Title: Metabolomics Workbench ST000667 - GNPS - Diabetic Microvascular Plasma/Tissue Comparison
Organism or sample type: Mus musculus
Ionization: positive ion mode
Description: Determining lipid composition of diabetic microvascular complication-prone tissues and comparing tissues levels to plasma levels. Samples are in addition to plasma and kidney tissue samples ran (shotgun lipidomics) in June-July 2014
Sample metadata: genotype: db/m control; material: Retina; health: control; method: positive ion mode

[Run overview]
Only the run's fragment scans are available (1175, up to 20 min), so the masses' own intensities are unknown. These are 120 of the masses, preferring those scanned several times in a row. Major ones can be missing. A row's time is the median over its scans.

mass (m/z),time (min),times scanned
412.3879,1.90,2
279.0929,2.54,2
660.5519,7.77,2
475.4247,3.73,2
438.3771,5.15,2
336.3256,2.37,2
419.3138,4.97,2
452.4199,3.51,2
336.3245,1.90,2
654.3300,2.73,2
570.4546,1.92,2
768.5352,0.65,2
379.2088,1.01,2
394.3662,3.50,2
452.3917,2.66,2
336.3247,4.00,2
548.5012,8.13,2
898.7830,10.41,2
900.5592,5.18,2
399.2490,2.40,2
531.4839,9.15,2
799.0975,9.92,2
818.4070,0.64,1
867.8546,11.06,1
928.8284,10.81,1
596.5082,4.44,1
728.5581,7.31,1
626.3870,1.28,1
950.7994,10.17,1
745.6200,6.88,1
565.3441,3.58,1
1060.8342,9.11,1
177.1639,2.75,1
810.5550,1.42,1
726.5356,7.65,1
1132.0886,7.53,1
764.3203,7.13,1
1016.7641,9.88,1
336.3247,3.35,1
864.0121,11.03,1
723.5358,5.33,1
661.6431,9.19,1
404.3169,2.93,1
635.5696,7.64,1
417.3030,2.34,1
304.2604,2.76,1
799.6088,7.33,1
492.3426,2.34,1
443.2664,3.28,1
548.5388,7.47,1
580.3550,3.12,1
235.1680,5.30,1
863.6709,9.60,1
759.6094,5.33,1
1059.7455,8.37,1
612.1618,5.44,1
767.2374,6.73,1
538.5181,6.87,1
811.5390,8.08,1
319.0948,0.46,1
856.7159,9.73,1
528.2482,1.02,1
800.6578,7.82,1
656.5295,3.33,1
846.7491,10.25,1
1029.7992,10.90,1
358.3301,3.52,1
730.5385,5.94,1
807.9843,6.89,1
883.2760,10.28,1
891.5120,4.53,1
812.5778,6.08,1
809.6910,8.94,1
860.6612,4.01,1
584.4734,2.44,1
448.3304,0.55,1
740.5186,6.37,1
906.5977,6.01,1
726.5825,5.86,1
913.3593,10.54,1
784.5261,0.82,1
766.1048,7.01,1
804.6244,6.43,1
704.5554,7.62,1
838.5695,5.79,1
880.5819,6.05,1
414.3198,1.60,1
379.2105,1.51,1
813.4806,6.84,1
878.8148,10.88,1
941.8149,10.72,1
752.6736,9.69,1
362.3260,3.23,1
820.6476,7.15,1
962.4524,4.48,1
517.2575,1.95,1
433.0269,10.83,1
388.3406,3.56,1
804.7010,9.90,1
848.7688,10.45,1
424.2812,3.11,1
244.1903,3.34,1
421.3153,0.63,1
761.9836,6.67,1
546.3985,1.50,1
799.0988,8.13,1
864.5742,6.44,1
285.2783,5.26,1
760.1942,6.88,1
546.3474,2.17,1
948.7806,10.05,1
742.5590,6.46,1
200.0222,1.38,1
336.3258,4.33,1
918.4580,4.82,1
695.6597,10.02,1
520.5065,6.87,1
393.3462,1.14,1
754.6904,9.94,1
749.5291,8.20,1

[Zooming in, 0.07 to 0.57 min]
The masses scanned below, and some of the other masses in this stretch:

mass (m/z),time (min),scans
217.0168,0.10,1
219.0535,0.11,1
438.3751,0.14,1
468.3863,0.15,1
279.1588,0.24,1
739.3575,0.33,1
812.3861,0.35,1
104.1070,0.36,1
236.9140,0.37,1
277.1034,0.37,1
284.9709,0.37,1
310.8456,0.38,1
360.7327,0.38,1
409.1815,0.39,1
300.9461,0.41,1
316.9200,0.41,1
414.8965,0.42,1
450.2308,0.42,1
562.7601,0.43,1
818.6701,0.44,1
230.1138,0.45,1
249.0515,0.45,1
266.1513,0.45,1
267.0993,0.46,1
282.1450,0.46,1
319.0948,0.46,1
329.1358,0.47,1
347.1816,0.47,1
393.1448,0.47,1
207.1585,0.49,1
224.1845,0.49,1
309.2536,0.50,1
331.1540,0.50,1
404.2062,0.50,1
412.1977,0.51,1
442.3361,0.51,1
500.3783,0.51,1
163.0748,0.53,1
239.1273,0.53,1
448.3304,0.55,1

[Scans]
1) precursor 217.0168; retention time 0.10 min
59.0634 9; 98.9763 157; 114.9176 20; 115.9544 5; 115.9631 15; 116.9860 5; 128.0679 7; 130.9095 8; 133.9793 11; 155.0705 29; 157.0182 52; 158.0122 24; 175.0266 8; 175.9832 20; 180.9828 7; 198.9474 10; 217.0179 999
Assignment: Likely metal adduct ion.

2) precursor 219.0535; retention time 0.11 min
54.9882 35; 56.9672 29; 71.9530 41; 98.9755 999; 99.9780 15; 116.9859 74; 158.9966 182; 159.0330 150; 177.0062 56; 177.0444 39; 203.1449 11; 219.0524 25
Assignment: Likely metal adduct ion.

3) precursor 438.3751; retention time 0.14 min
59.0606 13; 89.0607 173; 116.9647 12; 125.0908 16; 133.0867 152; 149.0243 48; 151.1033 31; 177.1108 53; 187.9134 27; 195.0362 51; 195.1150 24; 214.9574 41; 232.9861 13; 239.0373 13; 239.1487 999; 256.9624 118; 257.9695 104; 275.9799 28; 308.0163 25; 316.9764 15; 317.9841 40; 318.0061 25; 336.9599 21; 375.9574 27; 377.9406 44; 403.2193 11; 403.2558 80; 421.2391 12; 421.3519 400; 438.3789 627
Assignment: Mass differences fit NH3 to 421.3519. Small ions: 133.0867 C6H13O3+, 89.0607 C4H9O2+. Commonly read as 133.0867 (polyethylene glycol unit), 89.0607 (polyethylene glycol unit), though other structures fit. No formula scored well. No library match.

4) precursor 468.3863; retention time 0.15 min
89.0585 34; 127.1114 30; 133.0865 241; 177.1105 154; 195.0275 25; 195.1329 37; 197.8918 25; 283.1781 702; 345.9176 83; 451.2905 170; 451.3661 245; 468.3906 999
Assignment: Best ion formula, uncertain: C24H54NO7+.

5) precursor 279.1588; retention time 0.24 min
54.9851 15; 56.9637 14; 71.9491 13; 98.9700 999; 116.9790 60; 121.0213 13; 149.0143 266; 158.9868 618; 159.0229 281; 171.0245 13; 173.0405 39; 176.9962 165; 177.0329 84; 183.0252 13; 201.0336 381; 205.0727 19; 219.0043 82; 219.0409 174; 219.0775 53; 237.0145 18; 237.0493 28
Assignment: Reads as calcium adduct ion (CaC10H27N2O4+). This scan alone may not settle the call.

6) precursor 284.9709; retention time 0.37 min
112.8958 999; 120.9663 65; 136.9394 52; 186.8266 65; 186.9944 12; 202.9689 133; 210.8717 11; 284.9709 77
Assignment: Likely inorganic or metal-containing ion.

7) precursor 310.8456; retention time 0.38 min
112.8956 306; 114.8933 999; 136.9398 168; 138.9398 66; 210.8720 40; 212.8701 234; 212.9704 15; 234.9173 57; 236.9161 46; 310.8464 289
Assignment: Likely inorganic or metal-containing ion.

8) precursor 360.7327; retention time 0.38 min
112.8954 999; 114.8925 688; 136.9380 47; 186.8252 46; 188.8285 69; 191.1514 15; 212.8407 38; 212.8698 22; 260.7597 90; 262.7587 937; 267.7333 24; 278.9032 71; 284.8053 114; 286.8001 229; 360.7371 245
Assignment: Likely inorganic or metal-containing ion.

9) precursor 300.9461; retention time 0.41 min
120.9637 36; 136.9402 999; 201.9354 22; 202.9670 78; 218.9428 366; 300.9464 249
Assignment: Likely inorganic or metal-containing ion.

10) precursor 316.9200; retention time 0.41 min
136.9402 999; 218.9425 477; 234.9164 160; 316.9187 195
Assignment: Reads as salt cluster ion (C4H9O8PNaK2+).

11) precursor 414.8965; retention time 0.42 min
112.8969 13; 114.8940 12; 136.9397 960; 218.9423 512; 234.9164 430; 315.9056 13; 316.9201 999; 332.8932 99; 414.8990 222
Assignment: Likely inorganic or metal-containing ion.

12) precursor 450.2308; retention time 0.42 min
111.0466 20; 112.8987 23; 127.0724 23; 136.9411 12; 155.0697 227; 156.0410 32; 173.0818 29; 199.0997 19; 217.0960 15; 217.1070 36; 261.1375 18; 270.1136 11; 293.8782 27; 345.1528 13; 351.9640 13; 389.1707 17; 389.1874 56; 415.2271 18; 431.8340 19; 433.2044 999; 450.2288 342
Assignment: Likely 1,4,7,14,17,20-hexaoxacyclohexacosane-8,13,21,26-tetrone, O=C1CCCCC(=O)OCCOCCOC(=O)CCCCC(=O)OCCOCCO1 (C20H32O10, [M+NH4]+). Likely class: Carboxylic acids and derivatives.
Structure candidates for C20H32O10 [M+NH4]+, most likely first: 1,4,7,14,17,20-hexaoxacyclohexacosane-8,13,21,26-tetrone, O=C1CCCCC(=O)OCCOCCOC(=O)CCCCC(=O)OCCOCCO1: 73%; none of these: 27%
Assigned peaks: m/z 450.2288 C20H36NO10+ (precursor); m/z 433.2044 C20H33O10+; m/z 155.0697 C8H11O3+

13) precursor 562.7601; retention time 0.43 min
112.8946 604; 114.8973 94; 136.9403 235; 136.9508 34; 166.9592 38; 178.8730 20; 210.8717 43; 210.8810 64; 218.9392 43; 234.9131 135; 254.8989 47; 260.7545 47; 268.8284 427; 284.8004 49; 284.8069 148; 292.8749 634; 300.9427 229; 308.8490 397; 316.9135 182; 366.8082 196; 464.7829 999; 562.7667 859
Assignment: Likely inorganic or metal-containing ion.

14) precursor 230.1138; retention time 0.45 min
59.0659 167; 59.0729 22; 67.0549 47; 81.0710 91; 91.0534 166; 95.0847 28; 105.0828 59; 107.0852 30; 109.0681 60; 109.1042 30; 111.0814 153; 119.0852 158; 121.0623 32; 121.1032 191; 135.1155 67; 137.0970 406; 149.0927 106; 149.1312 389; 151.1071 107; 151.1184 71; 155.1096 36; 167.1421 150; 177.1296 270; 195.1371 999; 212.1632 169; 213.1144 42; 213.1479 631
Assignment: Small ions: 151.1071 C5H15N2O3+, 119.0852 C9H11+. No formula scored well. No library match.

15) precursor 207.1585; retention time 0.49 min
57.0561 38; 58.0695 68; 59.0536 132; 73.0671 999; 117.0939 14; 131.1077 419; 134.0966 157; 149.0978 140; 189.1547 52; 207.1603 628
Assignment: Best ion formula, uncertain: C10H23O4+. This scan alone may not settle the call. Much of the strong signal is not assigned to this ion.

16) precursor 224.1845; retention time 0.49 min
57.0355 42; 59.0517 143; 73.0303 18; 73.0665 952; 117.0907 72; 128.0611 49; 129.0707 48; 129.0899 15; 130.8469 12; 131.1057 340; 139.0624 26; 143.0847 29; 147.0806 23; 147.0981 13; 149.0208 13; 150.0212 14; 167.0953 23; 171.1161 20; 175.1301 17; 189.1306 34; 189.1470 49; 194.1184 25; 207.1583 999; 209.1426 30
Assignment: Ion C10H26NO4+, likely [M+NH4]+ of C10H22O4; structure open. Likely class: Organooxygen compounds. This scan alone may not settle the call.
Structure candidates for C10H22O4 [M+NH4]+, most likely first: COCC(C)OCC(C)OCC(C)O: 23%; none of these: 77%
Assigned peaks: m/z 207.1583 C10H23O4+; m/z 189.1470 C10H21O3+; m/z 131.1057 C7H15O2+; m/z 117.0907 C6H13O2+

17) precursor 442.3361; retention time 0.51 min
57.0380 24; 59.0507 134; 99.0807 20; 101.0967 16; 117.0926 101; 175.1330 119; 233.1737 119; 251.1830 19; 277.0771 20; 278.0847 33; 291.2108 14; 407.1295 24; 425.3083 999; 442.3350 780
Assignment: Likely PPG (7), CC(O)COC(C)COC(C)COC(C)COC(C)COC(C)COC(C)CO or a close isomer (C21H44O8, [M+NH4]+). Likely class: Organooxygen compounds.
Structure candidates for C21H44O8 [M+NH4]+, most likely first: PPG (7), CC(O)COC(C)COC(C)COC(C)COC(C)COC(C)COC(C)CO: 41%; CC(O)COCC(C)OCC(C)OCC(C)OCC(C)OCC(C)OCC(C)O: 7%; OCCCOCCCOCCCOCCCOCCCOCCCOCCCO: 6%; none of these: 46%
Assigned peaks: m/z 442.3350 C21H48NO8+ (precursor); m/z 425.3083 C21H45O8+; m/z 233.1737 C12H25O4+; m/z 175.1330 C9H19O3+

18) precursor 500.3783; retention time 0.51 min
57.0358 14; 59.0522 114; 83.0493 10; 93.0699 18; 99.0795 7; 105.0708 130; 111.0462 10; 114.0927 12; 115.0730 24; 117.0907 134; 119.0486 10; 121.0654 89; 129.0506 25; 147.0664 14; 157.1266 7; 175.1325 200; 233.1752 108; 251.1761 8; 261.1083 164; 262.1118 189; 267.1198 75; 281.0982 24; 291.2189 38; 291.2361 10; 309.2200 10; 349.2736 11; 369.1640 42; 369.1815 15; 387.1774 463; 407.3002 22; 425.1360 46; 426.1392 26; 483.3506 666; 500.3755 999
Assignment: Tentatively PPG (8), CC(O)COC(C)COC(C)COC(C)COC(C)COC(C)COC(C)COC(C)CO (C24H50O9, [M+NH4]+). Likely class: Organooxygen compounds.
Structure candidates for C24H50O9 [M+NH4]+, most likely first: PPG (8), CC(O)COC(C)COC(C)COC(C)COC(C)COC(C)COC(C)COC(C)CO: 69%; CC(O)COC(C)COC(C)COC(C)COCC(C)OCC(C)OCC(C)OCC(C)O: 8%; OCCCOCCCOCCCOCCCOCCCOCCCOCCCOCCCO: 4%; none of these: 19%
Assigned peaks: m/z 500.3755 C24H54NO9+ (precursor); m/z 483.3506 C24H51O9+; m/z 233.1752 C12H25O4+; m/z 175.1325 C9H19O3+; m/z 121.0654 C8H9O+; m/z 117.0907 C6H13O2+; m/z 105.0708 C8H9+

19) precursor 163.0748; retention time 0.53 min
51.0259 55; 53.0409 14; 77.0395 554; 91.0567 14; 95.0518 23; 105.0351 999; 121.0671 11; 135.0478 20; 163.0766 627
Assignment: Composition C10H11O2+; not identified further. Possibly formed in the source.

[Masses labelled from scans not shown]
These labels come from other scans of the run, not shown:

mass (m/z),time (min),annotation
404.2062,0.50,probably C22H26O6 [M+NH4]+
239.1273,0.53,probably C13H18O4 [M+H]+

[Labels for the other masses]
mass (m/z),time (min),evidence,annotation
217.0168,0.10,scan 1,probably a metal adduct ion
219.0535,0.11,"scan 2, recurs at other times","probably a metal adduct ion (perhaps background, or a peak's tail)"
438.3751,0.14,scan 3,no label
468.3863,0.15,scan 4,tentatively C24H54NO7+
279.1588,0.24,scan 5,probably a calcium adduct ion
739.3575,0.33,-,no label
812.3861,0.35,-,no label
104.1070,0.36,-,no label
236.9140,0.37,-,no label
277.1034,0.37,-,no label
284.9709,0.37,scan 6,probably an inorganic or metal-containing ion
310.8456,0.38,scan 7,probably an inorganic or metal-containing ion
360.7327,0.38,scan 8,probably an inorganic or metal-containing ion
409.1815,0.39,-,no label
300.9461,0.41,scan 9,probably an inorganic or metal-containing ion
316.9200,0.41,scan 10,probably a salt cluster ion
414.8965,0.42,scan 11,probably an inorganic or metal-containing ion
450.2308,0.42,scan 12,"likely 1,4,7,14,17,20-hexaoxacyclohexacosane-8,13,21,26-tetrone, C20H32O10 [M+NH4]+, usually a lab contaminant"
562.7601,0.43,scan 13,probably an inorganic or metal-containing ion
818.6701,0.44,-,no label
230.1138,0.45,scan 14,no label
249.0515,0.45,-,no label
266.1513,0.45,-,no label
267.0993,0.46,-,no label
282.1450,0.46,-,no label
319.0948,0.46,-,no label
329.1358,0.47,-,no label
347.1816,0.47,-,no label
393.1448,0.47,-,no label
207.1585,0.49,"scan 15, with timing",probably [M+H]+ of the molecule that gives 224.1845 (C10H22O4)
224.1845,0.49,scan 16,probably C10H22O4 [M+NH4]+
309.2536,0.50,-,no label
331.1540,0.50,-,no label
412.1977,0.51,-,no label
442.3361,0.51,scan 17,"likely PPG (7) or an isomer, C21H44O8 [M+NH4]+, usually a lab contaminant"
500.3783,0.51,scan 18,"tentatively PPG (8), C24H50O9 [M+NH4]+, usually a lab contaminant"
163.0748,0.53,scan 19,probably C10H11O2+
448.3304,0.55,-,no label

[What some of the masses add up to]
- At 0.49 min, 2 masses probably come from one molecule, C10H22O4: 224.1845 [M+NH4]+ and 207.1585 [M+H]+.